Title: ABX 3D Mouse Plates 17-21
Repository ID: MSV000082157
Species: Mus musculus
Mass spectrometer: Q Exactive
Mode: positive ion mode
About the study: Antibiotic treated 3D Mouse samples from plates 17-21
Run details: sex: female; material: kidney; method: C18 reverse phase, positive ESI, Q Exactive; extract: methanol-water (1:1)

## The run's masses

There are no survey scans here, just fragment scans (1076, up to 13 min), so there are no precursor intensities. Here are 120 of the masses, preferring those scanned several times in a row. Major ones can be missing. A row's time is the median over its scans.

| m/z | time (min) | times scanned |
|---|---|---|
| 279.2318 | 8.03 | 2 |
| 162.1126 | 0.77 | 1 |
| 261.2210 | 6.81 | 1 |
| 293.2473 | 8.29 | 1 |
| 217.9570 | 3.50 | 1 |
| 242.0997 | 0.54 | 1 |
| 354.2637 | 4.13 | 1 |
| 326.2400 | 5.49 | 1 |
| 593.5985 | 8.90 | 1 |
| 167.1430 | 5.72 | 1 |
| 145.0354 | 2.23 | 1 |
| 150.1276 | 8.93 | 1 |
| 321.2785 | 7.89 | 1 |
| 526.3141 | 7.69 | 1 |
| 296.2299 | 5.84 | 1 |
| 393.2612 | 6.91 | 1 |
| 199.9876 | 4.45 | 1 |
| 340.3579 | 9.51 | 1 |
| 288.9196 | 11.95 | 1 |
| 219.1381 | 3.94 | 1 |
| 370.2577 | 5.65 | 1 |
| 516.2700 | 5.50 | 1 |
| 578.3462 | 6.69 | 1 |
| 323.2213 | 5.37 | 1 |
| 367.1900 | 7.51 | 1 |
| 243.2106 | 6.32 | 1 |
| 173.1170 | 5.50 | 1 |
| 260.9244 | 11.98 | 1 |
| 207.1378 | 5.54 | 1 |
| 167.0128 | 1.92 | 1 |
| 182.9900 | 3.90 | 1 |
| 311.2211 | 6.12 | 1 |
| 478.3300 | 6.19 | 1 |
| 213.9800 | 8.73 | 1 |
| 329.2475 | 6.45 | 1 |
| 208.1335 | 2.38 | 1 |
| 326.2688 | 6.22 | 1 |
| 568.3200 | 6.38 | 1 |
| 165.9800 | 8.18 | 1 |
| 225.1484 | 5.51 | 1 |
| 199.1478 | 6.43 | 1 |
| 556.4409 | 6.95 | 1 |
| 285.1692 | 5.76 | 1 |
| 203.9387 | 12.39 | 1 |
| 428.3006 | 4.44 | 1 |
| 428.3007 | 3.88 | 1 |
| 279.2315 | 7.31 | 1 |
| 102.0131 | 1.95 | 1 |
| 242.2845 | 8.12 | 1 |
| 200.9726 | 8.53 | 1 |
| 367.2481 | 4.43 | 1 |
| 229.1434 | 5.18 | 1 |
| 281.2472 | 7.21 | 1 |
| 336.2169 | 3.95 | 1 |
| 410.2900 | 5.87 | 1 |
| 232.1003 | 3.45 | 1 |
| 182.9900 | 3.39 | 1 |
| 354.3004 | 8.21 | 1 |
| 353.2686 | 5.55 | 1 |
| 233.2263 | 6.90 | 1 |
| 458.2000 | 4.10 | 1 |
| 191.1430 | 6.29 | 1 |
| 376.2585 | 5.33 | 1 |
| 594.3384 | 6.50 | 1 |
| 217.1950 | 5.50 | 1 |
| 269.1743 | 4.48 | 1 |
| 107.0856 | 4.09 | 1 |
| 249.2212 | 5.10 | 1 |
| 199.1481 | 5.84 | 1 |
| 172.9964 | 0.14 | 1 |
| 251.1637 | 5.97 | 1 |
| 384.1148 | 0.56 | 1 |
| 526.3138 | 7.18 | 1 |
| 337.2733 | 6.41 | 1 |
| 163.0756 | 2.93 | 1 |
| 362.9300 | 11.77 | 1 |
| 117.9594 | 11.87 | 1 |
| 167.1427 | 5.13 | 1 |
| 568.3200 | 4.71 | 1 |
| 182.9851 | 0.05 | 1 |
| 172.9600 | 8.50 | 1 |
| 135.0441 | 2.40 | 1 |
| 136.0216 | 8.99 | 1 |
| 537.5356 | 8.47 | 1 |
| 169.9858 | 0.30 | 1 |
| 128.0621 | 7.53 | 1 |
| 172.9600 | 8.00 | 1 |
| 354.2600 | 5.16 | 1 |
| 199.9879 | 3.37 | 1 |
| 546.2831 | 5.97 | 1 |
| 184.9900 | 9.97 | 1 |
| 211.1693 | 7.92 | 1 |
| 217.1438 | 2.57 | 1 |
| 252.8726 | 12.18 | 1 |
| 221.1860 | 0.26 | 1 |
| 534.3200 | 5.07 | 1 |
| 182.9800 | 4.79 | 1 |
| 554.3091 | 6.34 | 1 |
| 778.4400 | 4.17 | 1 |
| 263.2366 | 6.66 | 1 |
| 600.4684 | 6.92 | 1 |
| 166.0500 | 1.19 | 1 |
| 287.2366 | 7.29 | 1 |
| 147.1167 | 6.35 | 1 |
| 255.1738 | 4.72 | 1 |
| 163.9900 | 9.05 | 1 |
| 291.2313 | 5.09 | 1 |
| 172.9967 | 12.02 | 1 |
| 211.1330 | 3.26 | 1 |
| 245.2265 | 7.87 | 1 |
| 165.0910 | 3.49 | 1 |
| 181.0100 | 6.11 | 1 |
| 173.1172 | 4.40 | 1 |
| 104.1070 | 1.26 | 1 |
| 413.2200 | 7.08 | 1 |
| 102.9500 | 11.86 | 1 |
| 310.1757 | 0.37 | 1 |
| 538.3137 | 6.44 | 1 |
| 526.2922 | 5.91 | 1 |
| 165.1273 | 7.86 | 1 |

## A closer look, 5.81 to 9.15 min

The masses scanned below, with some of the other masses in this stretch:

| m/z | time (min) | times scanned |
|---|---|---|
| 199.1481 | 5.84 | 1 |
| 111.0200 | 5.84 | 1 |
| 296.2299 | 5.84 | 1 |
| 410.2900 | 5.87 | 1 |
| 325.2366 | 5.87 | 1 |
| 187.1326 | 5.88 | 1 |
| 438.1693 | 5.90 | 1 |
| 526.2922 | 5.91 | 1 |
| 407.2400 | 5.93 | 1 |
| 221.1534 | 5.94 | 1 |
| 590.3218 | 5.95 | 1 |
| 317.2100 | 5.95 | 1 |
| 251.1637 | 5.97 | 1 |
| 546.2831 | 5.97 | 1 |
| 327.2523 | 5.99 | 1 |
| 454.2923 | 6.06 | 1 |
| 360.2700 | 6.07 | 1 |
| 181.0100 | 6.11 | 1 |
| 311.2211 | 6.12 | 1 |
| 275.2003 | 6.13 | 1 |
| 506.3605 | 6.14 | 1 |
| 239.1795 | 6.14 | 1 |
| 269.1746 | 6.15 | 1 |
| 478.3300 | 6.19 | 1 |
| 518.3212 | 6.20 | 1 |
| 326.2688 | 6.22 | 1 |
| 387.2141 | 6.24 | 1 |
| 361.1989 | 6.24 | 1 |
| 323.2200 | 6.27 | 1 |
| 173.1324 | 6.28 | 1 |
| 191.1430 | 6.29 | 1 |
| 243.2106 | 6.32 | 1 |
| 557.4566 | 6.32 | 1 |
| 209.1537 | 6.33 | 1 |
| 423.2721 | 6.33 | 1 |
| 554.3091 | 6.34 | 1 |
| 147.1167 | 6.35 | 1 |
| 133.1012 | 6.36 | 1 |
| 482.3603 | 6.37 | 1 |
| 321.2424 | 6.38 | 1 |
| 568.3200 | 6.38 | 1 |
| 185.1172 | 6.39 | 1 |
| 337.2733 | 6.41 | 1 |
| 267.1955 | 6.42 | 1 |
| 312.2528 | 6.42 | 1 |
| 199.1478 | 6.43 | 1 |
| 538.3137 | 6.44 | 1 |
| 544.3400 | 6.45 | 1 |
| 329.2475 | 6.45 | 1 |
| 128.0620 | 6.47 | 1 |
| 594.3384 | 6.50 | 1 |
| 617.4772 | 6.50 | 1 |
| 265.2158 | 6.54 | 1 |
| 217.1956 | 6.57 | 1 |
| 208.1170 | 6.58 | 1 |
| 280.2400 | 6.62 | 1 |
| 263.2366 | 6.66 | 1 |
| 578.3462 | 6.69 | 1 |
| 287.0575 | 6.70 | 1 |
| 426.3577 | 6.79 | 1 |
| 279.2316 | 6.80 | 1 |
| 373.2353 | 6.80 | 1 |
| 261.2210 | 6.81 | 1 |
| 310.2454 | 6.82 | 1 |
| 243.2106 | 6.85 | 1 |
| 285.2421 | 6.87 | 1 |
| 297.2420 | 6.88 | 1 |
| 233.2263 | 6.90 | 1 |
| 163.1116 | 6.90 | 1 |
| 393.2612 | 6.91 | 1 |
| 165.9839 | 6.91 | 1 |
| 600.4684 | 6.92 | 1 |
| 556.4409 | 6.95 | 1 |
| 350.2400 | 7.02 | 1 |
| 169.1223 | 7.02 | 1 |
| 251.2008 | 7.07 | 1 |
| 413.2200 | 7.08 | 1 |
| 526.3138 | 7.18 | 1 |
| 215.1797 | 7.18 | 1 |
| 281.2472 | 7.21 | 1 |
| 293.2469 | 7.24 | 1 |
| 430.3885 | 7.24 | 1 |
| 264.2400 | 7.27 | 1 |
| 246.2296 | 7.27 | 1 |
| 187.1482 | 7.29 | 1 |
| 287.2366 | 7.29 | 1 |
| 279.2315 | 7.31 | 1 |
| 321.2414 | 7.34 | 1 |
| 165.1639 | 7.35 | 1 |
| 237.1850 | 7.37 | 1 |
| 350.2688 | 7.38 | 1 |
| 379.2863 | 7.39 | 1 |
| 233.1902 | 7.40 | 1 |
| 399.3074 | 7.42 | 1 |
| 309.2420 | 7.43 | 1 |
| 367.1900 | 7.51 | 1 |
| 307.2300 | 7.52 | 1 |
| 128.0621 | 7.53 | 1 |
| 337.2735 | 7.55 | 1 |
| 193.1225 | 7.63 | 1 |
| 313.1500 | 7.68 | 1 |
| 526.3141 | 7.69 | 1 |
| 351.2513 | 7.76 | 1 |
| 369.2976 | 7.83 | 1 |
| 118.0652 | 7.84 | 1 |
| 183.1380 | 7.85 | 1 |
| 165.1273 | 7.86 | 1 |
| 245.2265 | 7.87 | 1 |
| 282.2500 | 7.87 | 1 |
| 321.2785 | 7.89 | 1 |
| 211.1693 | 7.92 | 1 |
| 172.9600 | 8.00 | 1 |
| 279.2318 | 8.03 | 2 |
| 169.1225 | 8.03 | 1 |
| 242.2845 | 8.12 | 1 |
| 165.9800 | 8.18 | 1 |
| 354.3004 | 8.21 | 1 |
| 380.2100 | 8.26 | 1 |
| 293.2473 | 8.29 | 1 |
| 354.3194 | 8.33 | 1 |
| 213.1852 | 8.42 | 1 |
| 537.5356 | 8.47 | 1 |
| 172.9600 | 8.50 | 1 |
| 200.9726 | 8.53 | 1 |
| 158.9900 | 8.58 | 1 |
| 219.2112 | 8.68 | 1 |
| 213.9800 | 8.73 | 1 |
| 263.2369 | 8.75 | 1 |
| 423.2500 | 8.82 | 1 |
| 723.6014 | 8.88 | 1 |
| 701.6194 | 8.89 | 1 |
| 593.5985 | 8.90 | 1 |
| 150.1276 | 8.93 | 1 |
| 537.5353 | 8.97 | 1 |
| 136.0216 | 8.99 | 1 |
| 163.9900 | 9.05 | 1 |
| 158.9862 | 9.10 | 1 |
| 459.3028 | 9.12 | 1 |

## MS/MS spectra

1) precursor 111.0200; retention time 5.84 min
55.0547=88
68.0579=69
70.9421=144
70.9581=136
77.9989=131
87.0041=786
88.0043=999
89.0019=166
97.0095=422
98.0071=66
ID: No annotation.

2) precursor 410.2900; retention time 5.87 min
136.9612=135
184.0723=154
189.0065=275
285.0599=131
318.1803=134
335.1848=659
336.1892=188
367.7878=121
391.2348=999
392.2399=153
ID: Ion formula probably C23H40NO5+. A better scan would help confirm this.

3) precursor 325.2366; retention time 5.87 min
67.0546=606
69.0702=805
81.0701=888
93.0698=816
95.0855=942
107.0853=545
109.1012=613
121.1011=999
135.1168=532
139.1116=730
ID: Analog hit: MG 16:1 | [M+H-H2O]+ | delta +13.9793 | +O -H2. 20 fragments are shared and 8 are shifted. Ion formula C19H33O4+. The link is tentative.
Peaks: 67.0546: C5H7+; 69.0702: C5H9+; 81.0701: C6H9+; 93.0698: C7H9+; 95.0855: C7H11+; 107.0853: C8H11+; 109.1012: C8H13+; 121.1011: C9H13+; 135.1168: C10H15+ (C9H18O4 lost); 139.1116: C9H15O+ (C10H18O3 lost)

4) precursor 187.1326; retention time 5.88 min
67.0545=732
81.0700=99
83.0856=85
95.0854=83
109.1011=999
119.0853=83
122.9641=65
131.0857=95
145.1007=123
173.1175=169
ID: Ion C10H19O3+, likely [M+H]+ of C10H18O3; structure open. Estimated probability 0.98.
Peaks: 67.0545: C5H7+ (C5H12O3 lost); 81.0700: C6H9+ (C4H10O3 lost); 83.0856: C6H11+ (C4H8O3 lost); 95.0854: C7H11+ (C3H8O3 lost); 109.1011: C8H13+ (C2H6O3 lost); 119.0853: C9H11+; 173.1175: C9H17O3+ (CH2 lost)
Structure candidates for C10H18O3 [M+H]+, most likely first: Methyl 9-oxononanoate, COC(=O)CCCCCCCC=O (0.17); something else (0.83)

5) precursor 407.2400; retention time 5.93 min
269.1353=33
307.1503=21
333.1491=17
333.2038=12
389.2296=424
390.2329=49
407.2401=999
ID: Ion C21H36NaO6+, likely [M+Na]+ of C21H36O6; structure open. Estimated probability 0.98.
Peaks: 269.1353: C12H22NaO5+ (C9H14O lost); 389.2296: C21H34NaO5+ (H2O lost); 407.2401: C21H36NaO6+ (precursor)

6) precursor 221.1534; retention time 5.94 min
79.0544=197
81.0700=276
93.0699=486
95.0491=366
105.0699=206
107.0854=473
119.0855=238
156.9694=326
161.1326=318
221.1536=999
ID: The ion is C14H21O2+. Estimated probability 1.00.
Peaks: 79.0544: C6H7+ (C8H14O2 lost); 81.0700: C6H9+ (C8H12O2 lost); 93.0699: C7H9+ (C7H12O2 lost); 95.0491: C6H7O+ (C8H14O lost); 105.0699: C8H9+ (C6H12O2 lost); 107.0854: C8H11+ (C6H10O2 lost); 119.0855: C9H11+ (C5H10O2 lost); 161.1326: C12H17+ (C2H4O2 lost); 221.1536: C14H21O2+ (precursor)

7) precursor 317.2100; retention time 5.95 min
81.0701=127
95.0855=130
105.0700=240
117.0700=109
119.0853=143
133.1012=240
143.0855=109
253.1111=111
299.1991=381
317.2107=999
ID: Ion C20H29O3+, likely [M+H]+ of C20H28O3; structure open. Estimated probability 0.84.
Peaks: 81.0701: C6H9+; 95.0855: C7H11+; 105.0700: C8H9+; 117.0700: C9H9+; 119.0853: C9H11+ (C11H18O3 lost); 133.1012: C10H13+ (C10H16O3 lost); 143.0855: C11H11+ (C9H18O3 lost); 317.2107: C20H29O3+ (precursor)
Structure candidates for C20H28O3 [M+H]+, most likely first: Cafestol, CC12CCc3occc3C1CCC13CC(CCC12)C(O)(CO)C3 (0.48); CC=CC1CC2OC2C1C=CCC=CCC=CCCCC(=O)O (0.04); something else (0.48)

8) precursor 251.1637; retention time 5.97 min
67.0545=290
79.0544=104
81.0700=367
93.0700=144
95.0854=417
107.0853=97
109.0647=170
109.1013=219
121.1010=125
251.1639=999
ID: The ion is C15H23O3+. May be an in-source fragment. Estimated probability 0.99.
Peaks: 67.0545: C5H7+ (C10H16O3 lost); 79.0544: C6H7+ (C9H16O3 lost); 81.0700: C6H9+ (C9H14O3 lost); 93.0700: C7H9+ (C8H14O3 lost); 95.0854: C7H11+ (C8H12O3 lost); 107.0853: C8H11+ (C7H12O3 lost); 109.0647: C7H9O+ (C8H14O2 lost); 109.1013: C8H13+ (C7H10O3 lost); 121.1010: C9H13+ (C6H10O3 lost); 251.1639: C15H23O3+ (precursor)

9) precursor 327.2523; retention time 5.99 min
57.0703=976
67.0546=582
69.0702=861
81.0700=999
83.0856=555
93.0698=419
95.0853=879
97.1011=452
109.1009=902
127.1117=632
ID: Tentative: Neodihydroprotolichesterinic acid (C19H34O4, [M+H]+), CC1C(=O)OC(CCCCCCCCCC(C)(C)C)C1C(=O)O, or a close isomer. Could also be Nephromopsic acid (CCCCCCCCCCCCCC1OC(=O)C(C)C1C(=O)O).
Peaks: 57.0703: C4H9+; 67.0546: C5H7+; 69.0702: C5H9+; 81.0700: C6H9+; 83.0856: C6H11+; 93.0698: C7H9+; 95.0853: C7H11+; 97.1011: C7H13+; 109.1009: C8H13+

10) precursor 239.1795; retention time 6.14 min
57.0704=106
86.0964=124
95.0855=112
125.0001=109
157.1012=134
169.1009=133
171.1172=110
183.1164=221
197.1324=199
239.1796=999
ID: Precursor loses C3H6 to 197.1324, C4H8 to 183.1164, C5H8 to 171.1172. Low-mass fragments fit 171.1172 C13H15+, 169.1009 C13H13+, 157.1012 C12H13+, 95.0855 C7H11+, 57.0704 C4H9+.

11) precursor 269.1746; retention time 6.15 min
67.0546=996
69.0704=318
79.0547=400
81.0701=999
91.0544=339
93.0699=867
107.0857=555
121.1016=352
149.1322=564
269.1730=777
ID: Formula candidates: C15H25O4+ 0.89. If C15H25O4+: peaks explained: 149.1322 C11H17+, 121.1016 C9H13+, 107.0857 C8H11+, 93.0699 C7H9+, 91.0544 C7H7+, 81.0701 C6H9+, 79.0547 C6H7+, 69.0704 C5H9+, 67.0546 C5H7+.

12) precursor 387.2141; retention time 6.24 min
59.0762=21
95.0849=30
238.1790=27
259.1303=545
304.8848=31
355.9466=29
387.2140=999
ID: Ion formula probably C21H32NaO5+. Estimated probability 0.87.
Peaks: 95.0849: C7H11+; 259.1303: C14H20NaO3+ (C7H12O2 lost); 387.2140: C21H32NaO5+ (precursor)

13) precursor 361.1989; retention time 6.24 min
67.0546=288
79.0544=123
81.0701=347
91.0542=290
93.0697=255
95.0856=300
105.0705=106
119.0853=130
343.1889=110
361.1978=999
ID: Ion formula probably C19H30NaO5+. Estimated probability 0.69.
Peaks: 67.0546: C5H7+; 79.0544: C6H7+; 81.0701: C6H9+; 91.0542: C7H7+; 93.0697: C7H9+; 95.0856: C7H11+; 105.0705: C8H9+; 119.0853: C9H11+; 343.1889: C19H28NaO4+ (H2O lost); 361.1978: C19H30NaO5+ (precursor)

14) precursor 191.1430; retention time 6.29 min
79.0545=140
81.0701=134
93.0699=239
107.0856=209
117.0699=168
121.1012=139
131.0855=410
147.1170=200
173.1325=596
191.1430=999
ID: The ion is C13H19O+. Estimated probability 1.00.
Peaks: 79.0545: C6H7+ (C7H12O lost); 81.0701: C6H9+ (C7H10O lost); 93.0699: C7H9+ (C6H10O lost); 107.0856: C8H11+ (C5H8O lost); 117.0699: C9H9+ (C4H10O lost); 121.1012: C9H13+ (C4H6O lost); 131.0855: C10H11+ (C3H8O lost); 147.1170: C11H15+ (C2H4O lost); 173.1325: C13H17+ (H2O lost); 191.1430: C13H19O+ (precursor)

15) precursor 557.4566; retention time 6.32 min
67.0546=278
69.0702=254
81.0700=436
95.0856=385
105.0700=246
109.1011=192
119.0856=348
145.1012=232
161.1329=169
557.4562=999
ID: The ion is C36H61O4+. Estimated probability 1.00.
Peaks: 67.0546: C5H7+; 69.0702: C5H9+; 81.0700: C6H9+; 95.0856: C7H11+; 105.0700: C8H9+; 109.1011: C8H13+; 119.0856: C9H11+; 145.1012: C11H13+; 161.1329: C12H17+; 557.4562: C36H61O4+ (precursor)

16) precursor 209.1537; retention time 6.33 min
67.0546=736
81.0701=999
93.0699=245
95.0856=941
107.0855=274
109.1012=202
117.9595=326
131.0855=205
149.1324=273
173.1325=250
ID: The ion is C13H21O2+. Estimated probability 1.00.
Peaks: 67.0546: C5H7+ (C8H14O2 lost); 81.0701: C6H9+ (C7H12O2 lost); 93.0699: C7H9+ (C6H12O2 lost); 95.0856: C7H11+ (C6H10O2 lost); 107.0855: C8H11+ (C5H10O2 lost); 109.1012: C8H13+ (C5H8O2 lost); 131.0855: C10H11+; 149.1324: C11H17+ (C2H4O2 lost); 173.1325: C13H17+ (2 H2O lost)

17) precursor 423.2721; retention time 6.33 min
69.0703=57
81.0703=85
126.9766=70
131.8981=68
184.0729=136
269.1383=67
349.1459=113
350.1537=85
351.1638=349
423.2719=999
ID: Low-mass fragments fit 81.0703 C6H9+, 69.0703 C5H9+.

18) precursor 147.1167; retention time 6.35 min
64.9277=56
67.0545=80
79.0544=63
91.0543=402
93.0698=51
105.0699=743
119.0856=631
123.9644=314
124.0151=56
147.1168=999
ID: The ion is C11H15+. Estimated probability 1.00.
Peaks: 67.0545: C5H7+ (C6H8 lost); 79.0544: C6H7+ (C5H8 lost); 91.0543: C7H7+ (C4H8 lost); 93.0698: C7H9+ (C4H6 lost); 105.0699: C8H9+ (C3H6 lost); 119.0856: C9H11+ (C2H4 lost); 147.1168: C11H15+ (precursor)

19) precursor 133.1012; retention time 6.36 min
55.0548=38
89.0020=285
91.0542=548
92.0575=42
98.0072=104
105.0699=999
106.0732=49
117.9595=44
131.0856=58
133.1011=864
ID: The ion is C10H13+. Estimated probability 1.00.
Peaks: 91.0542: C7H7+ (C3H6 lost); 105.0699: C8H9+ (C2H4 lost); 133.1011: C10H13+ (precursor)

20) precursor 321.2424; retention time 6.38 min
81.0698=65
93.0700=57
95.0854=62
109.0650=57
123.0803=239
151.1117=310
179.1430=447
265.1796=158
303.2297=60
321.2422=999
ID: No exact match. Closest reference: FA 18:3;O ([M+H-H2O]+ 277.2162), shifted by +44.0262 (+C2H4O). 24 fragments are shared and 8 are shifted. Ion formula C20H33O3+. Treat the relationship as a lead only.
Peaks: 81.0698: C6H9+; 93.0700: C7H9+; 95.0854: C7H11+; 109.0650: C7H9O+; 123.0803: C8H11O+ (C12H22O2 lost); 151.1117: C10H15O+ (C10H18O2 lost); 179.1430: C12H19O+ (C8H14O2 lost); 265.1796: C16H25O3+ (C4H8 lost); 321.2422: C20H33O3+ (precursor)

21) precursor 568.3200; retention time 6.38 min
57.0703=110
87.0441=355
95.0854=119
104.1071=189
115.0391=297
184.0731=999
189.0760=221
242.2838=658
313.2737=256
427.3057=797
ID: Formula candidates: C26H47N3NaO9+ 0.14. Low-mass fragments fit 115.0391 C5H7O3+, 104.1071 C5H14NO+, 95.0854 C7H11+, 87.0441 C4H7O2+, 57.0703 C4H9+. Commonly read as 104.1071 (choline), though other structures fit.

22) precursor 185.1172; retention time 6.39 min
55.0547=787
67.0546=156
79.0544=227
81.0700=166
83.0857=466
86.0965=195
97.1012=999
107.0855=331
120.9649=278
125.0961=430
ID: Precursor loses C2H4O2 to 125.0961. Low-mass fragments fit 125.0961 C8H13O+, 107.0855 C8H11+, 97.1012 C7H13+, 83.0857 C6H11+, 81.0700 C6H9+, 79.0544 C6H7+, 67.0546 C5H7+, 55.0547 C4H7+.

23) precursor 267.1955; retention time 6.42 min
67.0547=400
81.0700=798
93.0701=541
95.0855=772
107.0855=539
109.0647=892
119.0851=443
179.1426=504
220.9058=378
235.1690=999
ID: The ion is C16H27O3+. Estimated probability 0.99.
Peaks: 67.0547: C5H7+; 81.0700: C6H9+ (C10H18O3 lost); 93.0701: C7H9+ (C9H18O3 lost); 95.0855: C7H11+ (C9H16O3 lost); 107.0855: C8H11+ (C8H16O3 lost); 109.0647: C7H9O+ (C9H18O2 lost); 119.0851: C9H11+ (C7H16O3 lost); 179.1426: C12H19O+ (C4H8O2 lost); 235.1690: C15H23O2+ (CH4O lost)

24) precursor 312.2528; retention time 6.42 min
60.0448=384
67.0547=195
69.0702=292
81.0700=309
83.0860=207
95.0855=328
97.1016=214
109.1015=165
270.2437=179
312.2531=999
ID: Ion formula probably C18H34NO3+. Estimated probability 0.60.
Peaks: 60.0448: C2H6NO+; 67.0547: C5H7+; 69.0702: C5H9+; 81.0700: C6H9+; 83.0860: C6H11+; 95.0855: C7H11+; 97.1016: C7H13+; 109.1015: C8H13+; 270.2437: C16H32NO2+ (C2H2O lost); 312.2531: C18H34NO3+ (precursor)

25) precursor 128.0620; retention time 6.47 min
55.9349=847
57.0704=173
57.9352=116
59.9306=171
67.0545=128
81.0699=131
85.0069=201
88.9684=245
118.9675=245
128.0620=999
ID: No confident match or formula.

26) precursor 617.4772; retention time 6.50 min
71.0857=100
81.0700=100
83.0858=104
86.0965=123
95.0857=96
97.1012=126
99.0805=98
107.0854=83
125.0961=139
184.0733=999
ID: Low-mass fragments fit 125.0961 C8H13O+, 107.0854 C8H11+, 99.0805 C6H11O+, 97.1012 C7H13+, 95.0857 C7H11+, 86.0965 C5H12N+, 83.0858 C6H11+, 81.0700 C6H9+, 71.0857 C5H11+.

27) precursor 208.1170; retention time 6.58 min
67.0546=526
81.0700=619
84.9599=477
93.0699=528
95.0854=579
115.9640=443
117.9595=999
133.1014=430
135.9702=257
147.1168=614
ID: Low-mass fragments fit 147.1168 C11H15+, 133.1014 C10H13+, 95.0854 C7H11+, 93.0699 C7H9+, 81.0700 C6H9+, 67.0546 C5H7+.

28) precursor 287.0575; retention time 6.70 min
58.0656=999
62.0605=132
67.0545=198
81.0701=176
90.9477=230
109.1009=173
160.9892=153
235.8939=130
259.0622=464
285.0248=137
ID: Precursor loses CO to 259.0622. Low-mass fragments fit 109.1009 C8H13+, 81.0701 C6H9+, 67.0545 C5H7+, 62.0605 C2H8NO+, 58.0656 C3H8N+.

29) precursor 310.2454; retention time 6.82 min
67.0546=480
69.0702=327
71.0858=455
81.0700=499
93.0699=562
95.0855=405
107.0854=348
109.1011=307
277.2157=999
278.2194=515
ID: Ion formula probably C19H33O3+. The selected precursor is its M+1 isotope peak. Estimated probability 0.64.

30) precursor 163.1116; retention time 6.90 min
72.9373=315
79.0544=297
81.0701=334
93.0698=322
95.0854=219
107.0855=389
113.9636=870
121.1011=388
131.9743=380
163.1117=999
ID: Ion formula probably C11H15O+. Estimated probability 0.79.
Peaks: 79.0544: C6H7+ (C5H8O lost); 81.0701: C6H9+ (C5H6O lost); 93.0698: C7H9+ (C4H6O lost); 95.0854: C7H11+ (C4H4O lost); 107.0855: C8H11+ (C3H4O lost); 121.1011: C9H13+ (C2H2O lost); 163.1117: C11H15O+ (precursor)
Structure candidates for C11H16O2 [M+H-H2O]+, most likely first: Dihydroactinidiolide, CC1(C)CCCC2(C)OC(=O)C=C12 (0.14); something else (0.86)

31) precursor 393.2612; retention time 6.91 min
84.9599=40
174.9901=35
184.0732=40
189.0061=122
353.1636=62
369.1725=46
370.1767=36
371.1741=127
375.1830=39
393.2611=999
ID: No annotation.

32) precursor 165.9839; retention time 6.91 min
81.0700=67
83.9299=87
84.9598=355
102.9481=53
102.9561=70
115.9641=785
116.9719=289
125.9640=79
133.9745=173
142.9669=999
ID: Likely inorganic or metal-containing ion. Estimated probability 0.80.

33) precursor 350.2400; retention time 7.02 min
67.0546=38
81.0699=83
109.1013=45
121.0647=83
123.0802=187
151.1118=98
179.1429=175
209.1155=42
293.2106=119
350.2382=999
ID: Low-mass fragments fit 151.1118 C10H15O+, 123.0802 C8H11O+, 121.0647 C8H9O+, 109.1013 C8H13+, 81.0699 C6H9+, 67.0546 C5H7+.

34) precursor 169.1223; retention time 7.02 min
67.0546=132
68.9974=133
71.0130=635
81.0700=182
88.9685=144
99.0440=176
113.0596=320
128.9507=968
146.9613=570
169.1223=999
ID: Ion C10H17O2+, likely [M+H]+ of C10H16O2; structure open. Estimated probability 0.94.
Peaks: 67.0546: C5H7+ (C5H10O2 lost); 68.9974: C3HO2+ (C7H16 lost); 71.0130: C3H3O2+ (C7H14 lost); 81.0700: C6H9+ (C4H8O2 lost); 99.0440: C5H7O2+ (C5H10 lost); 113.0596: C6H9O2+ (C4H8 lost); 169.1223: C10H17O2+ (precursor)
Structure candidates for C10H16O2 [M+H]+, most likely first: dec-1-ene-1,3-dione, CCCCCCCC(=O)C=C=O (0.16); 4-heptyloxet-2-one, CCCCCCCC1=CC(=O)O1 (0.04); 3-octylideneoxiran-2-one, CCCCCCCC=C1OC1=O (0.03); something else (0.77)

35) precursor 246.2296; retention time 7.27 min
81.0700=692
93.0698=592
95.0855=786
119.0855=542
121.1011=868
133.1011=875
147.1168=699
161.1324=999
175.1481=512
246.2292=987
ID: Ion formula probably C18H29+. The selected precursor is its M+1 isotope peak. Estimated probability 0.66.

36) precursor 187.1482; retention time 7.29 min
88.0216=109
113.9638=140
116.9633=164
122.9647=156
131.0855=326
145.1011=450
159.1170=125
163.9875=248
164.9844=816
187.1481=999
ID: The ion is C14H19+. This ion alone may not settle the call.

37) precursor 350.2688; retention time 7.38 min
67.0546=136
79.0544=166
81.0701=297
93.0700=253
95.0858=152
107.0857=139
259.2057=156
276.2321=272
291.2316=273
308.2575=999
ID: Formula candidates: C21H36NO3+ 0.89. The first would be C21H35NO3 as [M+H]+. If C21H36NO3+: assigned ions: 308.2575 C19H34NO2+, 291.2316 C19H31O2+, 276.2321 C18H30NO+, 259.2057 C18H27O+, 107.0857 C8H11+, 95.0858 C7H11+, 93.0700 C7H9+, 81.0701 C6H9+, 79.0544 C6H7+, 67.0546 C5H7+. Precursor loses C2H2O to 308.2575, C3H9NO2 to 259.2057.

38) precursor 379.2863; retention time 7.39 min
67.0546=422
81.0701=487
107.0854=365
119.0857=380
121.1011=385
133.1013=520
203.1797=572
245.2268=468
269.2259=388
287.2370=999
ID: Ion C23H39O4+, likely [M+H]+ of C23H38O4; structure open. Estimated probability 0.96.
Peaks: 67.0546: C5H7+; 81.0701: C6H9+; 107.0854: C8H11+; 119.0857: C9H11+; 121.1011: C9H13+; 133.1013: C10H13+; 203.1797: C15H23+ (C8H16O4 lost); 245.2268: C18H29+ (C5H10O4 lost); 269.2259: C20H29+; 287.2370: C20H31O+ (C3H8O3 lost)

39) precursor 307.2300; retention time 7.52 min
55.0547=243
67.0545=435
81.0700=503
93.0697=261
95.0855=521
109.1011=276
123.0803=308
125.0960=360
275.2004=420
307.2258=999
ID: Formula candidates: C16H35O3S+ 0.83. The first would be C16H34O3S as [M+H]+. If C16H35O3S+: fragment formulas: 125.0960 C8H13O+, 123.0803 C8H11O+, 109.1011 C8H13+, 95.0855 C7H11+, 93.0697 C7H9+, 81.0700 C6H9+, 67.0545 C5H7+, 55.0547 C4H7+.

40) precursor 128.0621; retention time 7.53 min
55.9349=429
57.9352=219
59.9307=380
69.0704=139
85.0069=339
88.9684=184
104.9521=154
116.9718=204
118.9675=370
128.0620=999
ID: Unknown.

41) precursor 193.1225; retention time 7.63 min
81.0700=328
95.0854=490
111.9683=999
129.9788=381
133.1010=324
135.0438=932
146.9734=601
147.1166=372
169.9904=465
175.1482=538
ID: Ion C12H17O2+, likely [M+H]+ of C12H16O2; structure open. Estimated probability 0.84.
Peaks: 81.0700: C6H9+ (C6H8O2 lost); 95.0854: C7H11+ (C5H6O2 lost); 133.1010: C10H13+ (C2H4O2 lost); 135.0438: C8H7O2+ (C4H10 lost); 147.1166: C11H15+ (CH2O2 lost)

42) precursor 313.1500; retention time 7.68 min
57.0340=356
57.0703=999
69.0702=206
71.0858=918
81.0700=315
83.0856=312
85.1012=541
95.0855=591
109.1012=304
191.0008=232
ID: Formula candidates: C13H21N4O5+ 0.20. Low-mass fragments fit 109.1012 C8H13+, 95.0855 C7H11+, 85.1012 C6H13+, 83.0856 C6H11+, 81.0700 C6H9+, 71.0858 C5H11+, 69.0702 C5H9+, 57.0703 C4H9+, 57.0340 C3H5O+.

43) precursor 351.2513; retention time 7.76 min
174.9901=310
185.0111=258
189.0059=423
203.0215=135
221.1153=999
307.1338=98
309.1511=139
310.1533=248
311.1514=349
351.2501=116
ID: Unassigned.

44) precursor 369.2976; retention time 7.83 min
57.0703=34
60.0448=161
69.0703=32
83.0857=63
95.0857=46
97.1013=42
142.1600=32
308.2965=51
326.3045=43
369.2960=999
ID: Ion formula probably C20H42NaO4+. This ion alone may not settle the call.

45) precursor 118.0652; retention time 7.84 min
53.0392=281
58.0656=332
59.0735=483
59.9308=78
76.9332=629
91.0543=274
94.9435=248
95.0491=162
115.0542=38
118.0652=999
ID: The ion is C8H8N+.

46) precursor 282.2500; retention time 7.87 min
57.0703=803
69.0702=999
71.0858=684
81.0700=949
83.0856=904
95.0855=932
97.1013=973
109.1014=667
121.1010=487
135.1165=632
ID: Low-mass fragments fit 81.0700 C6H9+, 71.0858 C5H11+, 69.0702 C5H9+, 57.0703 C4H9+.

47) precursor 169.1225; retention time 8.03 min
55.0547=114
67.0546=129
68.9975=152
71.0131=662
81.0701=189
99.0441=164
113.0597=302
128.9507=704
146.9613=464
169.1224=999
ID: Ion C10H17O2+, likely [M+H]+ of C10H16O2; structure open. Estimated probability 0.94.
Peaks: 55.0547: C4H7+ (C6H10O2 lost); 67.0546: C5H7+ (C5H10O2 lost); 68.9975: C3HO2+ (C7H16 lost); 71.0131: C3H3O2+ (C7H14 lost); 81.0701: C6H9+ (C4H8O2 lost); 99.0441: C5H7O2+ (C5H10 lost); 113.0597: C6H9O2+ (C4H8 lost); 169.1224: C10H17O2+ (precursor)
Structure candidates for C10H16O2 [M+H]+, most likely first: dec-1-ene-1,3-dione, CCCCCCCC(=O)C=C=O (0.24); 4-heptyloxet-2-one, CCCCCCCC1=CC(=O)O1 (0.04); 3-octylideneoxiran-2-one, CCCCCCCC=C1OC1=O (0.03); something else (0.69)

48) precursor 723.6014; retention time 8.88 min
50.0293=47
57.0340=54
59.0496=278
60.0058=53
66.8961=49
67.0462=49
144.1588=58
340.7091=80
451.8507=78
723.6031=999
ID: Low-mass fragments fit 59.0496 C3H7O+, 57.0340 C3H5O+.

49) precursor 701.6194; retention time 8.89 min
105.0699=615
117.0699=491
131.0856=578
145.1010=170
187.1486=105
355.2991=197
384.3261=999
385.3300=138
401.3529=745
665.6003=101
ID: Tentatively CCCCCCC(O)CCCCCCCCCCC(=O)NCc1cccc(CNC(=O)CCCCCCCCCCC(O)CCCCCC)c1 or a related isomer (C44H80N2O4, [M+H]+). Estimated probability 0.52.
Peaks: 105.0699: C8H9+; 117.0699: C9H9+; 131.0856: C10H11+; 145.1010: C11H13+; 187.1486: C14H19+; 355.2991: C25H39O+; 384.3261: C26H42NO+; 401.3529: C26H45N2O+; 665.6003: C44H77N2O2+ (2 H2O lost)

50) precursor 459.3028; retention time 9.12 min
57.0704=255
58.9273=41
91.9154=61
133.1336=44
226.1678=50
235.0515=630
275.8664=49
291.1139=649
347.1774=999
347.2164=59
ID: Ion C28H44O3P+, likely [M+H]+ of C28H43O3P; structure open. Estimated probability 0.87.
Peaks: 57.0704: C4H9+; 235.0515: C12H12O3P+; 291.1139: C16H20O3P+ (C12H24 lost); 347.1774: C20H28O3P+ (C8H16 lost)
Structure candidates for C28H43O3P [M+H]+, most likely first: bis(2,4-ditert-butylphenyl) hydrogen phosphite, CC(C)(C)c1ccc(OP(O)Oc2ccc(C(C)(C)C)cc2C(C)(C)C)c(C(C)(C)C)c1 (0.49); bis(3,5-ditert-butylphenyl) hydrogen phosphite, CC(C)(C)c1cc(OP(O)Oc2cc(C(C)(C)C)cc(C(C)(C)C)c2)cc(C(C)(C)C)c1 (0.03); bis(3,4-ditert-butylphenyl) hydrogen phosphite, CC(C)(C)c1ccc(OP(O)Oc2ccc(C(C)(C)C)c(C(C)(C)C)c2)cc1C(C)(C)C (0.03); something else (0.45)

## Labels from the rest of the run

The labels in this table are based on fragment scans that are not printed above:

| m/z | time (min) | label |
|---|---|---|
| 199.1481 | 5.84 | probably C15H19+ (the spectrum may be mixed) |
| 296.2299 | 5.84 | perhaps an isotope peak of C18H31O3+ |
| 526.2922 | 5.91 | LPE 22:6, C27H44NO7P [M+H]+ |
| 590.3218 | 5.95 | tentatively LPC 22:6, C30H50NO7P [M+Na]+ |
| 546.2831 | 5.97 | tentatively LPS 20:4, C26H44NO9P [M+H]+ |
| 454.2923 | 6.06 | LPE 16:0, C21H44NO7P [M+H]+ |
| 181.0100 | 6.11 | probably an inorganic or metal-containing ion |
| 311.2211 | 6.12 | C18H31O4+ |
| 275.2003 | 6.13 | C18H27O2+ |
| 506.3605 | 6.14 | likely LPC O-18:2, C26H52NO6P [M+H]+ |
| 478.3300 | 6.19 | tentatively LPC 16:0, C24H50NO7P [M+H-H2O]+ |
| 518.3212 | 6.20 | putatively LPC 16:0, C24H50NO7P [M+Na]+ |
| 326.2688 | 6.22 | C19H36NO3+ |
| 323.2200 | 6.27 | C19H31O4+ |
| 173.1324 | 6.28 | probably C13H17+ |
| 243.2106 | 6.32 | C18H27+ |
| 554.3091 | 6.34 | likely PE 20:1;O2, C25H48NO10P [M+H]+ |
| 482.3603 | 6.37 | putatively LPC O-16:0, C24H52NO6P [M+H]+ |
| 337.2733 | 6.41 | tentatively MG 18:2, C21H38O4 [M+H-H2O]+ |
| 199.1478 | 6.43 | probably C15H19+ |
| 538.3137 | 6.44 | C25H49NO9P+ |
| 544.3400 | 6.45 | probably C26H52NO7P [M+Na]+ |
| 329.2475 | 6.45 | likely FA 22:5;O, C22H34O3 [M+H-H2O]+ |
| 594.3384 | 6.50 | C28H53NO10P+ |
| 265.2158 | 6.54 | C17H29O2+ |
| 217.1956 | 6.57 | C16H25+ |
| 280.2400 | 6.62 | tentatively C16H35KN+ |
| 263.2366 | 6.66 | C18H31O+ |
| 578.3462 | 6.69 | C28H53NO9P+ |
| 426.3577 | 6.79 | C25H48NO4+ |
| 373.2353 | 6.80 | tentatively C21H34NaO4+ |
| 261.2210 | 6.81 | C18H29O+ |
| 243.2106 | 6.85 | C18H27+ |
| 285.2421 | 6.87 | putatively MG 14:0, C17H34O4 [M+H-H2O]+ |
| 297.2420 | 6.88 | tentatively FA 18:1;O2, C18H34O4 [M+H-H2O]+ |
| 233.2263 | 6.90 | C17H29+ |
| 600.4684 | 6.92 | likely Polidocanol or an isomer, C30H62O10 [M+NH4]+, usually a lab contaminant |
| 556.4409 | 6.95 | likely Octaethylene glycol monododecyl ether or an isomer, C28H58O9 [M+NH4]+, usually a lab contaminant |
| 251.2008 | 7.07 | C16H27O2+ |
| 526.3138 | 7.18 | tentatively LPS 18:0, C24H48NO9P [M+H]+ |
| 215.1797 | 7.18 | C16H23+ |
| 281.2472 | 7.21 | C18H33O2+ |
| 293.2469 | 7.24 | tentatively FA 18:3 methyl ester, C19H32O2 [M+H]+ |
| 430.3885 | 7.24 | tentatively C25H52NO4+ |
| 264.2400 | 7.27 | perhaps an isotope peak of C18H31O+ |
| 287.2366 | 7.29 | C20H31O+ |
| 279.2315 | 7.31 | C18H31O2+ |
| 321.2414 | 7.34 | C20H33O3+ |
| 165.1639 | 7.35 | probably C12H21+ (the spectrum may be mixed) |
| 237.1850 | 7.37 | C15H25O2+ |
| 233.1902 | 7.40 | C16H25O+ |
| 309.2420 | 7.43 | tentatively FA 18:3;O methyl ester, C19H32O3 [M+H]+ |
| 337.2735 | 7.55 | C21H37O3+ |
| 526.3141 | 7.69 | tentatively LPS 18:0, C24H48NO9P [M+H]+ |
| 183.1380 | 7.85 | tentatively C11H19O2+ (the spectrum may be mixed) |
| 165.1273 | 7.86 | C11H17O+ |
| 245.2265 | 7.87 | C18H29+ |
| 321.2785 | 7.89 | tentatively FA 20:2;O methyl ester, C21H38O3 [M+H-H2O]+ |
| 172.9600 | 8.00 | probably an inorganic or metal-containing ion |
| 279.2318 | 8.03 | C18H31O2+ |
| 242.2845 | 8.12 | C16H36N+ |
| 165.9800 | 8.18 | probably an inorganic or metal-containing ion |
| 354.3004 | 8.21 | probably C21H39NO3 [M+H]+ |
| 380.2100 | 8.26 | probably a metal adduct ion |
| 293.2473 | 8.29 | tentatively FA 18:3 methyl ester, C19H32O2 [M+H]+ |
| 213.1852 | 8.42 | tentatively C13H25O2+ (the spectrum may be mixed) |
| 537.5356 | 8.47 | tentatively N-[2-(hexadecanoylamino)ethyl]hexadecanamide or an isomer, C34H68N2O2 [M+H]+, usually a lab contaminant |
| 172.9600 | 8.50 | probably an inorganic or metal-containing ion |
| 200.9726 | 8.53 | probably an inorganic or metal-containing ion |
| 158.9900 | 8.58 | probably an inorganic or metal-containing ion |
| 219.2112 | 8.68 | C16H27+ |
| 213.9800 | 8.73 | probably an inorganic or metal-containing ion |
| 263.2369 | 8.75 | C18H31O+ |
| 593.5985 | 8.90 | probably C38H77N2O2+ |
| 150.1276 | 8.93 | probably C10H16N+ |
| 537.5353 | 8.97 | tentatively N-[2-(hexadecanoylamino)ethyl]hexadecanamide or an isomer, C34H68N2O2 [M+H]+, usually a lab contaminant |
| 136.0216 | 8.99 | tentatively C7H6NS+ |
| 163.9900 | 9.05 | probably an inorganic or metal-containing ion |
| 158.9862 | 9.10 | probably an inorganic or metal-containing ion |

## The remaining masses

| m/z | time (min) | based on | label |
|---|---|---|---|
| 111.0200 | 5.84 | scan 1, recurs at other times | no label (perhaps background, or a peak's tail) |
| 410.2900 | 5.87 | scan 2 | tentatively C23H40NO5+ |
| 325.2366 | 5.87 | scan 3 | C19H33O4+ |
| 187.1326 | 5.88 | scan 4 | probably C10H18O3 [M+H]+ |
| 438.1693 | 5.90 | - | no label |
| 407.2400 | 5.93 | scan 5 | probably C21H36O6 [M+Na]+ |
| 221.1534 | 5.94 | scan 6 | C14H21O2+ |
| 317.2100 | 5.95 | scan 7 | probably C20H28O3 [M+H]+ |
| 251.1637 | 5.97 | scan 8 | C15H23O3+ |
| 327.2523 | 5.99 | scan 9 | tentatively Neodihydroprotolichesterinic acid or an isomer, C19H34O4 [M+H]+ |
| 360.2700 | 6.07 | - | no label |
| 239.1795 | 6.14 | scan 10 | no label |
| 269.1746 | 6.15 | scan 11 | no label |
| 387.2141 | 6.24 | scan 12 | tentatively C21H32NaO5+ |
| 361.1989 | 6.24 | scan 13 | tentatively C19H30NaO5+ |
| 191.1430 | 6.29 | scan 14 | C13H19O+ |
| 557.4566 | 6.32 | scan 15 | C36H61O4+ |
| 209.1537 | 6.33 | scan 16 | C13H21O2+ |
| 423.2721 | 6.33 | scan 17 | no label |
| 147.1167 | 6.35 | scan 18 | C11H15+ |
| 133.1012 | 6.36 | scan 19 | C10H13+ |
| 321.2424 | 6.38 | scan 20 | C20H33O3+ |
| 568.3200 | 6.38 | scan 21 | no label |
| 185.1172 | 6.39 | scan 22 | no label |
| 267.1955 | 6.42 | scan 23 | C16H27O3+ |
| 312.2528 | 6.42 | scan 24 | tentatively C18H34NO3+ |
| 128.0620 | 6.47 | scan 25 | no label |
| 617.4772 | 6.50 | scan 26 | no label |
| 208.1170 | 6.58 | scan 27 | no label |
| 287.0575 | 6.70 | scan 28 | no label |
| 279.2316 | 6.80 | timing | probably [M+H-2H2O]+ of the molecule that gives 297.2420 (tentatively FA 18:1;O2) |
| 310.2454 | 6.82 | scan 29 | perhaps an isotope peak of C19H33O3+ |
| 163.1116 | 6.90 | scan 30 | tentatively C11H15O+ |
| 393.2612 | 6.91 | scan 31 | no label |
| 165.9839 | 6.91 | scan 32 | probably an inorganic or metal-containing ion |
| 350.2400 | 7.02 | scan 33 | no label |
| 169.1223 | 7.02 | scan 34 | probably C10H16O2 [M+H]+ |
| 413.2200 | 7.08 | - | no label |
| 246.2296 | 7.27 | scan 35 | perhaps an isotope peak of C18H29+ |
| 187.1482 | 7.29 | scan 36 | probably C14H19+ |
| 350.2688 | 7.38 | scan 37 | no label |
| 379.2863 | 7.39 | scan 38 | probably C23H38O4 [M+H]+ |
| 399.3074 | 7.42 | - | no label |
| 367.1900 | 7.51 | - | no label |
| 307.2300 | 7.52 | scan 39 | no label |
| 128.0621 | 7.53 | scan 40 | no label |
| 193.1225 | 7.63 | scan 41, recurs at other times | probably C12H16O2 [M+H]+ (perhaps background, or a peak's tail) |
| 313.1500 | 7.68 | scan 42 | no label |
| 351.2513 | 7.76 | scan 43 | no label |
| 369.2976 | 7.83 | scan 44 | tentatively C20H42NaO4+ |
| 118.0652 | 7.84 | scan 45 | probably C8H8N+ |
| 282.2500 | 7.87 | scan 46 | no label |
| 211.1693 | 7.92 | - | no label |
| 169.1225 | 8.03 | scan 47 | probably C10H16O2 [M+H]+ |
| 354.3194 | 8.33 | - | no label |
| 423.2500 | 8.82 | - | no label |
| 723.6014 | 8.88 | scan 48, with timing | probably [M+Na]+ of the molecule that gives 701.6194 (C44H80N2O4), usually a lab contaminant |
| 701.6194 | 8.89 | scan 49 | tentatively CCCCCCC(O)CCCCCCCCCCC(=O)NCc1cccc(CNC(=O)CCCCCCCCCCC(O)CCCCCC)c1 or an isomer, C44H80N2O4 [M+H]+, usually a lab contaminant |
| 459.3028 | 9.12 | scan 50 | probably C28H43O3P [M+H]+ |

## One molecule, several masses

- At 6.88 min, 2 masses probably come from one molecule, tentatively FA 18:1;O2 (C18H34O4): 297.2420 [M+H-H2O]+ and 279.2316 [M+H-2H2O]+.
- At 8.89 min, 2 masses probably come from one molecule, tentatively CCCCCCC(O)CCCCCCCCCCC(=O)NCc1cccc(CNC(=O)CCCCCCCCCCC(O)CCCCCC)c1 or an isomer (C44H80N2O4), usually a lab contaminant: 701.6194 [M+H]+ and 723.6014 [M+Na]+.